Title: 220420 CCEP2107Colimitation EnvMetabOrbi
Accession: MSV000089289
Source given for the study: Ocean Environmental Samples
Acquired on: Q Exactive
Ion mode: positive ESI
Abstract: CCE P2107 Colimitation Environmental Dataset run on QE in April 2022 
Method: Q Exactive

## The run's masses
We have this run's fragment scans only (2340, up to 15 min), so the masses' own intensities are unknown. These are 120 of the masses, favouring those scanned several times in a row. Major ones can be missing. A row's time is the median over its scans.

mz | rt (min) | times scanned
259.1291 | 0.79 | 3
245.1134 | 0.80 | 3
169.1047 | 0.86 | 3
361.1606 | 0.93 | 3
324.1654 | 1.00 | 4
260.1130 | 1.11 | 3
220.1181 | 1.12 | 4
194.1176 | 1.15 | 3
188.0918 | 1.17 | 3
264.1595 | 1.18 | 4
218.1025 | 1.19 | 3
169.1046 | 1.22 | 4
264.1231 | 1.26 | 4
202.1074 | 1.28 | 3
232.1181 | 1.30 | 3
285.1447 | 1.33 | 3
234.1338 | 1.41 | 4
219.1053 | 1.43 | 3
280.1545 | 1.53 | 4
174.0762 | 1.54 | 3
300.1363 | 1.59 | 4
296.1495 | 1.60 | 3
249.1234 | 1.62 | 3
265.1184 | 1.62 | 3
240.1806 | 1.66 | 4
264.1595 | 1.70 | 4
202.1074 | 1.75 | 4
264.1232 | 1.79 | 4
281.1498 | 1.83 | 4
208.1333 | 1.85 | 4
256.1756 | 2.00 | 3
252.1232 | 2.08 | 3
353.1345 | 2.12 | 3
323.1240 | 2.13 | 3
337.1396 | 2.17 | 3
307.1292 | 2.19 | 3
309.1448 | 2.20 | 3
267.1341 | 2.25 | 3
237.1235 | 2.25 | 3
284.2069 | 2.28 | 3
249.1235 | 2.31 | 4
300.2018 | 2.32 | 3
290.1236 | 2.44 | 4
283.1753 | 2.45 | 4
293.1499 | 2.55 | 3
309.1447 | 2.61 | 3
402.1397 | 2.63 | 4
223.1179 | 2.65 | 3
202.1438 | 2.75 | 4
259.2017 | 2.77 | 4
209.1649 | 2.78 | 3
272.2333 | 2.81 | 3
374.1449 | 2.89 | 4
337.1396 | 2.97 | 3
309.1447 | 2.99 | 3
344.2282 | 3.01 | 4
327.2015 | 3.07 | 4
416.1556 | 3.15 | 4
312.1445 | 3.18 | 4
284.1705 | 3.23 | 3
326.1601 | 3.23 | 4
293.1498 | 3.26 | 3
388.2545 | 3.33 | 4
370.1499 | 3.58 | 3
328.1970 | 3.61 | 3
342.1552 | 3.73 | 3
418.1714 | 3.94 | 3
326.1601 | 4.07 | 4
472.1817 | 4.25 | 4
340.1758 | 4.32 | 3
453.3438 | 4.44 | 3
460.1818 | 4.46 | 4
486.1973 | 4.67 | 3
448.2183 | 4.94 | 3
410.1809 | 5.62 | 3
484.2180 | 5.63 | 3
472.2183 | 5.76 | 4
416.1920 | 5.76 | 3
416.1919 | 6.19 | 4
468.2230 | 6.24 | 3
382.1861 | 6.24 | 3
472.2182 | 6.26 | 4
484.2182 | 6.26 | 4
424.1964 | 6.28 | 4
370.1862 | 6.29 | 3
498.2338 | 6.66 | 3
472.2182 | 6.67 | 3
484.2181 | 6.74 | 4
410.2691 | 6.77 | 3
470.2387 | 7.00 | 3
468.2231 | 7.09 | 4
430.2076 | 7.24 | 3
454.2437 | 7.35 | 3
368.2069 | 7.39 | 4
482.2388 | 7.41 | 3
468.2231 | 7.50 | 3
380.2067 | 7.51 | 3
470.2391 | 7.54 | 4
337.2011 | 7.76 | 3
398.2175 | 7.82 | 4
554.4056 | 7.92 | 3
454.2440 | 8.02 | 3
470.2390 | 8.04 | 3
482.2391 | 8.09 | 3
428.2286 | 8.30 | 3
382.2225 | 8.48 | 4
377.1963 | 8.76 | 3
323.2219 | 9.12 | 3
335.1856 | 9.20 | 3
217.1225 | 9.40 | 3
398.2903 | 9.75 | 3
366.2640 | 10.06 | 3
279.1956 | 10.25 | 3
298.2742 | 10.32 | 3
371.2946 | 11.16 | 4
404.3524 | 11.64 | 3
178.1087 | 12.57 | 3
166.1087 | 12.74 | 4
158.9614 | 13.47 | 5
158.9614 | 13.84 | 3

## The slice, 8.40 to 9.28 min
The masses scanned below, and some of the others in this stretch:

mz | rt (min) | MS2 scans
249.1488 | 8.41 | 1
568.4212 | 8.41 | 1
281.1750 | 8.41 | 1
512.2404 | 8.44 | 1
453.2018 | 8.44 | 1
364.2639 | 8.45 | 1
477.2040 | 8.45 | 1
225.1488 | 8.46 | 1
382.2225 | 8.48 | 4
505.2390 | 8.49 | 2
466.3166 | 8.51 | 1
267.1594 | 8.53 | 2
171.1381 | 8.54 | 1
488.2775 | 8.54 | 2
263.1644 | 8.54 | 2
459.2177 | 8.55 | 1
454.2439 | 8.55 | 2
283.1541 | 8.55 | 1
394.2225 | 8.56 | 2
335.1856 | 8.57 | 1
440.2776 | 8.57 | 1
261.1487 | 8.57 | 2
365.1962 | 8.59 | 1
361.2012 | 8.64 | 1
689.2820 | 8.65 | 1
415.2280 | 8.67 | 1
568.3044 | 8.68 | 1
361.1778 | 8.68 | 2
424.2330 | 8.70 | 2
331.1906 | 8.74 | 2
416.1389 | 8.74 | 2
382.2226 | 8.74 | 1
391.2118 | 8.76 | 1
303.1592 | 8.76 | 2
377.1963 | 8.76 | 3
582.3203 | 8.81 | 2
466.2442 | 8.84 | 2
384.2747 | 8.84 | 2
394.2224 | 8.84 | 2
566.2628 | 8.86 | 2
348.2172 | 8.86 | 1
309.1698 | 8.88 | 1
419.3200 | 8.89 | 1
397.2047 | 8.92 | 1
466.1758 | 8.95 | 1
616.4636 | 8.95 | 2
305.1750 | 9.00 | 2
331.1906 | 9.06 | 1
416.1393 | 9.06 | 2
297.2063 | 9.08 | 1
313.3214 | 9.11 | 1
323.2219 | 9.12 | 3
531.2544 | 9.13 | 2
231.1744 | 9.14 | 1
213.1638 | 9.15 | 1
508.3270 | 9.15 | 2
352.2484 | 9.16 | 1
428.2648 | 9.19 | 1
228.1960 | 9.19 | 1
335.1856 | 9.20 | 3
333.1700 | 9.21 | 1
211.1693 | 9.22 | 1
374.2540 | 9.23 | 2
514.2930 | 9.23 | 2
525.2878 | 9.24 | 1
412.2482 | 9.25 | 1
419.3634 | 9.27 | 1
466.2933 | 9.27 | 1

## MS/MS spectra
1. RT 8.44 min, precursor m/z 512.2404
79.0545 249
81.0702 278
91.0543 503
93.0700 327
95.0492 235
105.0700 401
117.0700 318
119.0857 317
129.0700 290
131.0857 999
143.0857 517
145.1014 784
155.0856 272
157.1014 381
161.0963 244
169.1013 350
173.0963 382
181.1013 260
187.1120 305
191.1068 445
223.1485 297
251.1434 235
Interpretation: Small ions: 169.1013 C13H13+, 157.1014 C12H13+, 155.0856 C12H11+, 145.1014 C11H13+, 143.0857 C11H11+, 131.0857 C10H11+, 129.0700 C10H9+, 119.0857 C9H11+, 117.0700 C9H9+, 105.0700 C8H9+, 95.0492 C6H7O+, 93.0700 C7H9+, 91.0543 C7H7+, 81.0702 C6H9+, 79.0545 C6H7+. Possible markers: 91.0543 (benzyl or tropylium). Tentative formulas, best first: C25H39NO8P+, score 0.23. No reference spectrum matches.

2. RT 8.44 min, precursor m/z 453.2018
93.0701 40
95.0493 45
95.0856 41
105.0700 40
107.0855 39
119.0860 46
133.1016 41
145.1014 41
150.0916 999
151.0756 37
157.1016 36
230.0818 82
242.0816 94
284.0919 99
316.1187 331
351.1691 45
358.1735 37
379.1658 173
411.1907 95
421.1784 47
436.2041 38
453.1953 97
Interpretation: Best ion formula, uncertain: C25H29N2O6+.
Assigned peaks: 95.0493 C6H7O+ | 95.0856 C7H11+ | 119.0860 C9H11+ | 133.1016 C10H13+ | 145.1014 C11H13+ | 150.0916 C9H12NO+ | 230.0818 C13H12NO3+ | 242.0816 C14H12NO3+ | 284.0919 C16H14NO4+ | 316.1187 C17H18NO5+ | 379.1658 C22H23N2O4+ loss of C3H6O2 | 411.1907 C23H27N2O5+ loss of C2H2O

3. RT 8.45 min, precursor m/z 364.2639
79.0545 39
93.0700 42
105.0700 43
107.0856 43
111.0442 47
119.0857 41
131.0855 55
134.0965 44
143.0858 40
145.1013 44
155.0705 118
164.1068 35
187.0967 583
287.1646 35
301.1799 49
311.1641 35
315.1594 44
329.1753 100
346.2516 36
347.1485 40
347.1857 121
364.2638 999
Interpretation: Small ions: 164.1068 C10H14NO+, 155.0705 C8H11O3+, 145.1013 C11H13+, 143.0858 C11H11+, 134.0965 C9H12N+, 131.0855 C10H11+, 119.0857 C9H11+, 111.0442 C6H7O2+, 107.0856 C8H11+, 105.0700 C8H9+, 93.0700 C7H9+, 79.0545 C6H7+. Formula: undetermined. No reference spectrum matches.

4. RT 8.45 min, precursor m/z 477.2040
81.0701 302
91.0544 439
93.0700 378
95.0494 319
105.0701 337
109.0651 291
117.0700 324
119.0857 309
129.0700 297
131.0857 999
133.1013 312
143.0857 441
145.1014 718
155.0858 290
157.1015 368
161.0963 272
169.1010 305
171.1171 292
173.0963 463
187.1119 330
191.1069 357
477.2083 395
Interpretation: Small ions: 171.1171 C13H15+, 169.1010 C13H13+, 157.1015 C12H13+, 155.0858 C12H11+, 145.1014 C11H13+, 143.0857 C11H11+, 133.1013 C10H13+, 131.0857 C10H11+, 129.0700 C10H9+, 119.0857 C9H11+, 117.0700 C9H9+, 109.0651 C7H9O+, 105.0701 C8H9+, 95.0494 C6H7O+, 93.0700 C7H9+, 91.0544 C7H7+, 81.0701 C6H9+. Possible markers: 91.0544 (benzyl or tropylium). Tentative formulas, best first: C25H34O7P+, score 0.41. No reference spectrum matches.

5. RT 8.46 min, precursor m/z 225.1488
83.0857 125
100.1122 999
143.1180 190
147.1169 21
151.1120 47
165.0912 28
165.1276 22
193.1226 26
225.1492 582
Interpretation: Ion formula C13H21O3+; adduct and structure open. A better scan would help confirm this.

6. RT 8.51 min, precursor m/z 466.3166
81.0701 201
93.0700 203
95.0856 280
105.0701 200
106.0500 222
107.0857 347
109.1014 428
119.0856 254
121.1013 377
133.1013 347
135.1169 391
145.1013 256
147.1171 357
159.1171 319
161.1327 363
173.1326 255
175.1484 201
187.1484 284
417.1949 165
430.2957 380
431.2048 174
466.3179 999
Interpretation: Likely formula C26H43NO6 ([M+H]+, ion C26H44NO6+).
Assigned peaks: 81.0701 C6H9+ | 93.0700 C7H9+ | 95.0856 C7H11+ | 105.0701 C8H9+ | 106.0500 C3H8NO3+ | 107.0857 C8H11+ | 109.1014 C8H13+ | 119.0856 C9H11+ | 121.1013 C9H13+ | 133.1013 C10H13+ | 135.1169 C10H15+ | 145.1013 C11H13+ | 147.1171 C11H15+ | 159.1171 C12H15+ | 161.1327 C12H17+ | 173.1326 C13H17+ | 175.1484 C13H19+ | 187.1484 C14H19+ | 430.2957 C26H40NO4+ loss of 2 H2O | 466.3179 C26H44NO6+ precursor

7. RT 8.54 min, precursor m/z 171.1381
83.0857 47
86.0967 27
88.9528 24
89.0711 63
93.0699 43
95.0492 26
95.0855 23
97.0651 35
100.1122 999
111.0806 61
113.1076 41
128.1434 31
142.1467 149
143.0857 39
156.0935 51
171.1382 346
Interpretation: Likely formula C10H18O2 ([M+H]+, ion C10H19O2+). Much of the strong signal is not assigned to this ion.

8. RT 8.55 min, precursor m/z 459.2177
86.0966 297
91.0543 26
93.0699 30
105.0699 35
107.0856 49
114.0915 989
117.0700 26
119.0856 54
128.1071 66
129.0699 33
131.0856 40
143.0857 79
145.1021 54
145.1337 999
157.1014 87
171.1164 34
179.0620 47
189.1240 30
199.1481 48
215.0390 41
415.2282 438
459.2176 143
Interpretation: Best ion formula, uncertain: C23H37Cl2N2O3+.
Assigned peaks: 86.0966 C5H12N+ | 107.0856 C8H11+ | 114.0915 C6H12NO+ | 119.0856 C9H11+ | 128.1071 C7H14NO+ | 131.0856 C10H11+ | 143.0857 C11H11+ | 145.1021 C11H13+ | 145.1337 C7H17N2O+ | 157.1014 C12H13+ | 179.0620 C11H12Cl+ | 199.1481 C15H19+ | 215.0390 C11H13Cl2+ | 415.2282 C22H37Cl2N2O+ loss of CO2 | 459.2176 C23H37Cl2N2O3+ precursor

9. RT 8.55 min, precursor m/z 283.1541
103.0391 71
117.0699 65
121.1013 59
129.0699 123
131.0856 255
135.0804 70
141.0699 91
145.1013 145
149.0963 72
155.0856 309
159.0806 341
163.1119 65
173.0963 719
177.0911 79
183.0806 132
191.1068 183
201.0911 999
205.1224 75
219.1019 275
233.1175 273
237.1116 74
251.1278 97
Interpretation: Likely formula C15H22O5 ([M+H]+, ion C15H23O5+).
Assigned peaks: 103.0391 C4H7O3+ | 117.0699 C9H9+ | 121.1013 C9H13+ | 129.0699 C10H9+ | 131.0856 C10H11+ | 135.0804 C9H11O+ | 141.0699 C11H9+ | 145.1013 C11H13+ | 149.0963 C10H13O+ | 155.0856 C12H11+ | 163.1119 C11H15O+ | 173.0963 C12H13O+ | 177.0911 C11H13O2+ | 183.0806 C13H11O+ | 191.1068 C12H15O2+ loss of C3H8O3 | 201.0911 C13H13O2+ | 205.1224 C13H17O2+ loss of C2H6O3 | 219.1019 C13H15O3+ | 233.1175 C14H17O3+ | 237.1116 C13H17O4+ loss of C2H6O | 251.1278 C14H19O4+ loss of CH4O

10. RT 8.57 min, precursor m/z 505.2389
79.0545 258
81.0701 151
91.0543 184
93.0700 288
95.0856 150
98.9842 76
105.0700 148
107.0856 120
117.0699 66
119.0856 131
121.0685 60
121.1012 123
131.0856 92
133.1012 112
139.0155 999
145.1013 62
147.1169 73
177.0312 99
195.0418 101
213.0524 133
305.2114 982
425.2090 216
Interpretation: Small ions: 147.1169 C11H15+, 145.1013 C11H13+, 133.1012 C10H13+, 131.0856 C10H11+, 121.1012 C9H13+, 119.0856 C9H11+, 117.0699 C9H9+, 107.0856 C8H11+, 105.0700 C8H9+, 95.0856 C7H11+, 93.0700 C7H9+, 91.0543 C7H7+, 81.0701 C6H9+, 79.0545 C6H7+. Possible markers: 91.0543 (benzyl or tropylium). Formula: undetermined. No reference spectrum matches.

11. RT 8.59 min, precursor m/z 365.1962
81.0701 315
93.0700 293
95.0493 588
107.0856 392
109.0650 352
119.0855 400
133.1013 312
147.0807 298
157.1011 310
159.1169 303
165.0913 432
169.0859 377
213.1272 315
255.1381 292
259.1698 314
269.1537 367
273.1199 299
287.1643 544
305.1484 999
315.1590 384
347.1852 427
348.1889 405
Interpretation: Ion formula C20H29O6+; adduct and structure open.
Assigned peaks: 81.0701 C6H9+ | 93.0700 C7H9+ | 95.0493 C6H7O+ | 107.0856 C8H11+ | 109.0650 C7H9O+ | 119.0855 C9H11+ | 133.1013 C10H13+ | 147.0807 C10H11O+ | 157.1011 C12H13+ | 159.1169 C12H15+ | 165.0913 C10H13O2+ | 169.0859 C9H13O3+ | 213.1272 C15H17O+ | 255.1381 C17H19O2+ | 259.1698 C17H23O2+ | 269.1537 C18H21O2+ | 287.1643 C18H23O3+ loss of C2H6O3 | 315.1590 C19H23O4+ | 347.1852 C20H27O5+ loss of H2O

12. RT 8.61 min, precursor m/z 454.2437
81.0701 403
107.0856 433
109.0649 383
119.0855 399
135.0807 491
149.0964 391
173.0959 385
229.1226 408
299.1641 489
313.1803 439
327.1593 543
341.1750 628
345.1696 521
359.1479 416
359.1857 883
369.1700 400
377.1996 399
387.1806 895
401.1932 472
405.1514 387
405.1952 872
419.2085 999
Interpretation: Likely formula C23H32O8 ([M+NH4]+, ion C23H36NO8+). Class: Prenol lipids.
Assigned peaks: 81.0701 C6H9+ | 107.0856 C8H11+ | 109.0649 C7H9O+ | 119.0855 C9H11+ | 135.0807 C9H11O+ | 149.0964 C10H13O+ | 173.0959 C12H13O+ | 229.1226 C15H17O2+ | 313.1803 C20H25O3+ | 327.1593 C20H23O4+ | 341.1750 C21H25O4+ | 345.1696 C20H25O5+ | 359.1857 C21H27O5+ | 369.1700 C22H25O5+ | 387.1806 C22H27O6+

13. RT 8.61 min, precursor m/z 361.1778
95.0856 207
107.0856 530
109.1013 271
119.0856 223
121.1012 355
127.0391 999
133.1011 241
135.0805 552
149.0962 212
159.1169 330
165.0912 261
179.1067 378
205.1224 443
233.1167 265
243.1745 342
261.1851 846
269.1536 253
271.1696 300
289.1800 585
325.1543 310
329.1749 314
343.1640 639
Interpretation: Best ion formula, uncertain: C18H30ClO5+. This ion alone may not settle the call.
Assigned peaks: 95.0856 C7H11+ | 107.0856 C8H11+ | 109.1013 C8H13+ | 119.0856 C9H11+ | 121.1012 C9H13+ | 127.0391 C6H7O3+ | 133.1011 C10H13+ | 135.0805 C9H11O+ | 149.0962 C10H13O+ | 159.1169 C12H15+ | 165.0912 C10H13O2+ | 179.1067 C11H15O2+ | 243.1745 C17H23O+ | 261.1851 C17H25O2+ | 271.1696 C18H23O2+ | 289.1800 C18H25O3+

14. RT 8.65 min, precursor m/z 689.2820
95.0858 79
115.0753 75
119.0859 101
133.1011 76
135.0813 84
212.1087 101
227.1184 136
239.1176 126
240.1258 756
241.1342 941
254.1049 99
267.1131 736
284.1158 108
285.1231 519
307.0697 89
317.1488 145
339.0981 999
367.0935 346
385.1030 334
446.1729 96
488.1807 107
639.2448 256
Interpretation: Small ions: 133.1011 C10H13+, 119.0859 C9H11+, 115.0753 C6H11O2+, 95.0858 C7H11+. Formula: undetermined. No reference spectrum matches.

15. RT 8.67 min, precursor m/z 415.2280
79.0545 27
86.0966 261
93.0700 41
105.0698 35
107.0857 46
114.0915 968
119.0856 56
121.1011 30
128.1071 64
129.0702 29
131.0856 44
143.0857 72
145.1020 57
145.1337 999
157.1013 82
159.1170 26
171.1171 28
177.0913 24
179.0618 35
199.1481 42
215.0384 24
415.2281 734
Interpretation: Small ions: 157.1013 C12H13+, 145.1337 C7H17N2O+, 143.0857 C11H11+, 128.1071 C7H14NO+, 119.0856 C9H11+, 114.0915 C6H12NO+, 86.0966 C5H12N+. Possible markers: 86.0966 (leucine or isoleucine immonium). Formula: undetermined. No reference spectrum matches.

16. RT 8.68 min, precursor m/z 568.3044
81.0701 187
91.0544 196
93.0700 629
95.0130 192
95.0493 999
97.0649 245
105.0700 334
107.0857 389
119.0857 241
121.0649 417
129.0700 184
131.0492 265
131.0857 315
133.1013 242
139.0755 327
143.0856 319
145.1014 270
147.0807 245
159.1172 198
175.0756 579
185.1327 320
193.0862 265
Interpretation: Small ions: 159.1172 C12H15+, 145.1014 C11H13+, 143.0856 C11H11+, 139.0755 C8H11O2+, 133.1013 C10H13+, 131.0857 C10H11+, 129.0700 C10H9+, 121.0649 C8H9O+, 119.0857 C9H11+, 107.0857 C8H11+, 105.0700 C8H9+, 97.0649 C6H9O+, 95.0493 C6H7O+, 95.0130 C5H3O2+, 93.0700 C7H9+, 91.0544 C7H7+, 81.0701 C6H9+. Possible markers: 91.0544 (benzyl or tropylium). Tentative formulas, best first: C29H47NO8P+, score 0.23. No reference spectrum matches.

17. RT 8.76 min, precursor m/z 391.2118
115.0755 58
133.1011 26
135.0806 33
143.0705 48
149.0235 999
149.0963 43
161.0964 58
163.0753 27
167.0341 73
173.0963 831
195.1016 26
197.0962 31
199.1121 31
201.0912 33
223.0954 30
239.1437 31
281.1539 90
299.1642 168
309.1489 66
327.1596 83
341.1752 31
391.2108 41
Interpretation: Ion formula C22H31O6+; adduct and structure open.
Assigned peaks: 115.0755 C6H11O2+ | 143.0705 C7H11O3+ | 149.0235 C8H5O3+ | 149.0963 C10H13O+ | 161.0964 C11H13O+ | 167.0341 C8H7O4+ | 173.0963 C12H13O+ | 281.1539 C19H21O2+ | 299.1642 C19H23O3+ loss of C3H8O3 | 309.1489 C20H21O3+ | 327.1596 C20H23O4+ | 391.2108 C22H31O6+ precursor

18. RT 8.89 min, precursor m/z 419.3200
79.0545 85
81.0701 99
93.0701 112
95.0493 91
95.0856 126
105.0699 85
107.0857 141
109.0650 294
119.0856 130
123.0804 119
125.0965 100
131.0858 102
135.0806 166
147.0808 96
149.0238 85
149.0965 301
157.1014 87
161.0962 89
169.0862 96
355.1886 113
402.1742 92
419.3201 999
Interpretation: Small ions: 169.0862 C9H13O3+, 157.1014 C12H13+, 149.0965 C10H13O+, 135.0806 C9H11O+, 131.0858 C10H11+, 125.0965 C8H13O+, 123.0804 C8H11O+, 119.0856 C9H11+, 109.0650 C7H9O+, 107.0857 C8H11+, 105.0699 C8H9+, 95.0856 C7H11+, 95.0493 C6H7O+, 93.0701 C7H9+, 81.0701 C6H9+, 79.0545 C6H7+. Formula: undetermined. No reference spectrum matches.

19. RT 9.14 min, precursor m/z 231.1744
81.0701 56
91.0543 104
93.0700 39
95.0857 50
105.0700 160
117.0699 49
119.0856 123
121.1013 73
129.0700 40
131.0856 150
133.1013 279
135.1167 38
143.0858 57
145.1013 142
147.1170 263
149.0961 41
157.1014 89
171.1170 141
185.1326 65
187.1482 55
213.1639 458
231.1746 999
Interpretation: Ion formula C16H23O+; adduct and structure open.
Assigned peaks: 81.0701 C6H9+ | 91.0543 C7H7+ | 93.0700 C7H9+ | 95.0857 C7H11+ | 105.0700 C8H9+ | 117.0699 C9H9+ | 119.0856 C9H11+ | 121.1013 C9H13+ | 129.0700 C10H9+ | 131.0856 C10H11+ | 133.1013 C10H13+ loss of C6H10O | 135.1167 C10H15+ loss of C6H8O | 143.0858 C11H11+ loss of C5H12O | 145.1013 C11H13+ loss of C5H10O | 147.1170 C11H15+ loss of C5H8O | 149.0961 C10H13O+ loss of C6H10 | 157.1014 C12H13+ loss of C4H10O | 171.1170 C13H15+ loss of C3H8O | 185.1326 C14H17+ loss of C2H6O | 187.1482 C14H19+ loss of C2H4O | 213.1639 C16H21+ loss of H2O | 231.1746 C16H23O+ precursor

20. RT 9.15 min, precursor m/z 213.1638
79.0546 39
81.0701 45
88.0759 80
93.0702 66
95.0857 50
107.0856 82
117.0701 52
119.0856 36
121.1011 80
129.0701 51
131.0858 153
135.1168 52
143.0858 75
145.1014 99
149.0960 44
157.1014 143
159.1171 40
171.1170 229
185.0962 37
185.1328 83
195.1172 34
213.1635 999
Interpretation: Ion formula C16H21+; adduct and structure open.
Assigned peaks: 79.0546 C6H7+ | 81.0701 C6H9+ | 93.0702 C7H9+ | 95.0857 C7H11+ | 107.0856 C8H11+ | 117.0701 C9H9+ loss of C7H12 | 119.0856 C9H11+ loss of C7H10 | 121.1011 C9H13+ loss of C7H8 | 129.0701 C10H9+ loss of C6H12 | 131.0858 C10H11+ loss of C6H10 | 135.1168 C10H15+ loss of C6H6 | 143.0858 C11H11+ loss of C5H10 | 145.1014 C11H13+ loss of C5H8 | 157.1014 C12H13+ loss of C4H8 | 159.1171 C12H15+ loss of C4H6 | 171.1170 C13H15+ loss of C3H6 | 185.1328 C14H17+ loss of C2H4 | 213.1635 C16H21+ precursor

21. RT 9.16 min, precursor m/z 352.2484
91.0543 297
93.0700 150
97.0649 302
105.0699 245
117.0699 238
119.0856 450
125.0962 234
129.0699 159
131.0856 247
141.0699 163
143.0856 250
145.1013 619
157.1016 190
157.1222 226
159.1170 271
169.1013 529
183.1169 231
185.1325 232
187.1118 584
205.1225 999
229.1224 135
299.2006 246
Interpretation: Likely formula C20H30O4 ([M+NH4]+, ion C20H34NO4+).
Assigned peaks: 91.0543 C7H7+ | 93.0700 C7H9+ | 97.0649 C6H9O+ | 105.0699 C8H9+ | 117.0699 C9H9+ | 119.0856 C9H11+ | 125.0962 C8H13O+ | 129.0699 C10H9+ | 131.0856 C10H11+ | 141.0699 C11H9+ | 143.0856 C11H11+ | 145.1013 C11H13+ | 157.1016 C12H13+ | 157.1222 C9H17O2+ | 159.1170 C12H15+ | 169.1013 C13H13+ | 183.1169 C14H15+ | 185.1325 C14H17+ | 187.1118 C13H15O+ | 205.1225 C13H17O2+ | 299.2006 C20H27O2+ loss of 2 H2O + NH3

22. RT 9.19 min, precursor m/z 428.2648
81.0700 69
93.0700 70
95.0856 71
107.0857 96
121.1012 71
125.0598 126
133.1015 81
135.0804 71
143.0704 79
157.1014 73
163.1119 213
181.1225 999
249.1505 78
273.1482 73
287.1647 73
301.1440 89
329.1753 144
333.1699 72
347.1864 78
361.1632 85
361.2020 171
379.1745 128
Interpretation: Likely formula C22H34O7 ([M+NH4]+, ion C22H38NO7+).
Assigned peaks: 81.0700 C6H9+ | 93.0700 C7H9+ | 95.0856 C7H11+ | 107.0857 C8H11+ | 121.1012 C9H13+ | 125.0598 C7H9O2+ | 133.1015 C10H13+ | 135.0804 C9H11O+ | 143.0704 C7H11O3+ | 157.1014 C12H13+ | 163.1119 C11H15O+ | 181.1225 C11H17O2+ | 329.1753 C20H25O4+ | 333.1699 C19H25O5+ | 347.1864 C20H27O5+ | 361.2020 C21H29O5+

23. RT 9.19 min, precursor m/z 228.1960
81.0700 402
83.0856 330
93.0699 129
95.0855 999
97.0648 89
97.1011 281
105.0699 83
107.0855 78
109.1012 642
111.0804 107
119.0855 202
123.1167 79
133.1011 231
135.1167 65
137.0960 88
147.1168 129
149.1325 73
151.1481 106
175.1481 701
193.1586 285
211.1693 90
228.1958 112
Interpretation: Ion formula C13H26NO2+; adduct and structure open. Class: Fatty Acyls.
Assigned peaks: 81.0700 C6H9+ | 83.0856 C6H11+ | 93.0699 C7H9+ | 95.0855 C7H11+ | 97.0648 C6H9O+ | 97.1011 C7H13+ | 105.0699 C8H9+ | 107.0855 C8H11+ | 109.1012 C8H13+ | 111.0804 C7H11O+ | 119.0855 C9H11+ | 123.1167 C9H15+ | 133.1011 C10H13+ | 135.1167 C10H15+ | 147.1168 C11H15+ | 149.1325 C11H17+ | 151.1481 C11H19+ loss of C2H7NO2 | 175.1481 C13H19+ loss of 2 H2O + NH3 | 193.1586 C13H21O+ loss of H2O + NH3 | 211.1693 C13H23O2+ loss of NH3 | 228.1958 C13H26NO2+ precursor

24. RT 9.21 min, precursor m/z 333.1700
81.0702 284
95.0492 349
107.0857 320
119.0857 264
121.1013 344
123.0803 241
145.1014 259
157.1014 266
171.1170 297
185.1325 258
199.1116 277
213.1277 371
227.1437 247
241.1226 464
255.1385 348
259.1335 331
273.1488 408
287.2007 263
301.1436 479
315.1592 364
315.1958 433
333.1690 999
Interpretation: Ion formula C19H25O5+; adduct and structure open.
Assigned peaks: 81.0702 C6H9+ | 95.0492 C6H7O+ | 107.0857 C8H11+ | 119.0857 C9H11+ | 121.1013 C9H13+ | 123.0803 C8H11O+ | 145.1014 C11H13+ | 157.1014 C12H13+ | 171.1170 C13H15+ | 185.1325 C14H17+ | 199.1116 C14H15O+ | 213.1277 C15H17O+ | 227.1437 C16H19O+ | 241.1226 C16H17O2+ loss of C3H8O3 | 255.1385 C17H19O2+ loss of C2H6O3 | 259.1335 C16H19O3+ loss of C3H6O2 | 273.1488 C17H21O3+ loss of C2H4O2 | 301.1436 C18H21O4+ loss of CH4O | 315.1592 C19H23O4+ loss of H2O | 333.1690 C19H25O5+ precursor

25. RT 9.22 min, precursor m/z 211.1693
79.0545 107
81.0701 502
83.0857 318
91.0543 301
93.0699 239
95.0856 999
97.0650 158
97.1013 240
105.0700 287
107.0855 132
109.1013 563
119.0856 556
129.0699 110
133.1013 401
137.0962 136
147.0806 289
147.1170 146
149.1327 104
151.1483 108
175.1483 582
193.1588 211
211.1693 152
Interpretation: Ion formula C13H23O2+; adduct and structure open.
Assigned peaks: 79.0545 C6H7+ | 81.0701 C6H9+ | 83.0857 C6H11+ | 91.0543 C7H7+ | 93.0699 C7H9+ | 95.0856 C7H11+ | 97.0650 C6H9O+ | 97.1013 C7H13+ | 105.0700 C8H9+ | 107.0855 C8H11+ | 109.1013 C8H13+ | 133.1013 C10H13+ | 137.0962 C9H13O+ loss of C4H10O | 147.1170 C11H15+ | 149.1327 C11H17+ loss of C2H6O2 | 151.1483 C11H19+ loss of C2H4O2 | 175.1483 C13H19+ loss of 2 H2O | 193.1588 C13H21O+ loss of H2O | 211.1693 C13H23O2+ precursor

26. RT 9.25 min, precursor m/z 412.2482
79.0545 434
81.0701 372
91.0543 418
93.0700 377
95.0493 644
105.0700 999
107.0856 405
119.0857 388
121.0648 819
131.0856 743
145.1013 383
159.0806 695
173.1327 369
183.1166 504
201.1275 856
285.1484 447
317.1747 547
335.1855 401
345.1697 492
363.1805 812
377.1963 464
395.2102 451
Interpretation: Ion formula C25H34NO4+; adduct and structure open.
Assigned peaks: 79.0545 C6H7+ | 81.0701 C6H9+ | 91.0543 C7H7+ | 93.0700 C7H9+ | 95.0493 C6H7O+ | 105.0700 C8H9+ | 107.0856 C8H11+ | 119.0857 C9H11+ | 121.0648 C8H9O+ | 131.0856 C10H11+ | 145.1013 C11H13+ | 159.0806 C11H11O+ | 173.1327 C13H17+ | 183.1166 C14H15+ | 201.1275 C14H17O+ | 285.1484 C18H21O3+ | 317.1747 C19H25O4+ loss of C6H9N

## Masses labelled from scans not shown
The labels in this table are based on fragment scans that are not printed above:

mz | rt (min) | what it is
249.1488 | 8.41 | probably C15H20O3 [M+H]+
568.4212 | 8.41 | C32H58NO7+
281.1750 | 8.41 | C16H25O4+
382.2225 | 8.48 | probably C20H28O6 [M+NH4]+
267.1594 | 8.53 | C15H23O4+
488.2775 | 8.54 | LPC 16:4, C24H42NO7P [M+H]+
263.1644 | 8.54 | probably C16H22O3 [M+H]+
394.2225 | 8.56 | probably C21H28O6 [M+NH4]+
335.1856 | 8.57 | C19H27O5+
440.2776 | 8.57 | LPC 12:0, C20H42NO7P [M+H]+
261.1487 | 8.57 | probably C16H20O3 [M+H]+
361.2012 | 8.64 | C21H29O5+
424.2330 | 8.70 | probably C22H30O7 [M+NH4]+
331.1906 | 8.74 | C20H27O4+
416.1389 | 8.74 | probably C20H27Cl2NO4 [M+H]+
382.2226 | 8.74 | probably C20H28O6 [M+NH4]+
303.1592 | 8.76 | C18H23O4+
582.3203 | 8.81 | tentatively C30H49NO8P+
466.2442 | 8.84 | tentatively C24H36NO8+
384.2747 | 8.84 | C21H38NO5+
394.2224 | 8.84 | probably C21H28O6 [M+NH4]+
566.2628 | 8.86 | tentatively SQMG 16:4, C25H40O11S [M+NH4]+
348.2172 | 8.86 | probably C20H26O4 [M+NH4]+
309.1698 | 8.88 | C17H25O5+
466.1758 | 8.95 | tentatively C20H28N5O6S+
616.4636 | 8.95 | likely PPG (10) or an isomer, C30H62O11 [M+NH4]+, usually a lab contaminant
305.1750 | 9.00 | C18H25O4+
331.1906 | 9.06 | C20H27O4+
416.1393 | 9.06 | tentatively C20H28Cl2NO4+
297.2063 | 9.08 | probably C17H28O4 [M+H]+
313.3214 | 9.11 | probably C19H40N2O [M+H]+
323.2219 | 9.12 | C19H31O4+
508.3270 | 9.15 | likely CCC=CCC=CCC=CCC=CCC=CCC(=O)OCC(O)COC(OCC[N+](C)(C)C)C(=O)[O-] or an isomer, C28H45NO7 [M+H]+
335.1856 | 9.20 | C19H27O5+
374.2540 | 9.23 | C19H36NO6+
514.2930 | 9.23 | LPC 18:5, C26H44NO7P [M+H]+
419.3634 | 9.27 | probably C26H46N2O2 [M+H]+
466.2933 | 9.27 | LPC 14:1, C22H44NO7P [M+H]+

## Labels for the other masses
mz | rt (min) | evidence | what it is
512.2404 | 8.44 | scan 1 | unknown
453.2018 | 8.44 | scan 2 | tentatively C25H29N2O6+
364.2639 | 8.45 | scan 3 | unknown
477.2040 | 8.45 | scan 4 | unknown
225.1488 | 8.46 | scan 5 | probably C13H21O3+
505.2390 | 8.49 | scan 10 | unknown
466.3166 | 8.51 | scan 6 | probably C26H43NO6 [M+H]+
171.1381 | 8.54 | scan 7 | probably C10H18O2 [M+H]+ (the spectrum may be mixed)
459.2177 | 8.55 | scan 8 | tentatively C23H37Cl2N2O3+
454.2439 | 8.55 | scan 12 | probably C23H32O8 [M+NH4]+
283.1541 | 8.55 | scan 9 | probably C15H22O5 [M+H]+
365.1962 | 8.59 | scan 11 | C20H29O6+
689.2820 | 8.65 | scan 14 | unknown
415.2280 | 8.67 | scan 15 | unknown
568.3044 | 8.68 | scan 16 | unknown
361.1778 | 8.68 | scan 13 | tentatively C18H30ClO5+
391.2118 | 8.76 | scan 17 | C22H31O6+
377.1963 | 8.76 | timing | probably [M+H]+ of the molecule that gives 394.2224 (C21H28O6)
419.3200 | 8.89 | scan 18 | unknown
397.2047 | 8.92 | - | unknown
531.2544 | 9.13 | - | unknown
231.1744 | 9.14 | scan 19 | C16H23O+
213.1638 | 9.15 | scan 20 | C16H21+
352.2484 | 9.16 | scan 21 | probably C20H30O4 [M+NH4]+
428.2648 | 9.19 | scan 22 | probably C22H34O7 [M+NH4]+
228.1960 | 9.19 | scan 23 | C13H26NO2+
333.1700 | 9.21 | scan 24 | C19H25O5+
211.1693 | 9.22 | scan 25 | C13H23O2+
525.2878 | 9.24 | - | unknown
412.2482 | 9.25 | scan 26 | C25H34NO4+

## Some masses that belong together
- At 8.84 min, 2 masses probably come from one molecule, C21H28O6: 394.2224 [M+NH4]+ and 377.1963 [M+H]+.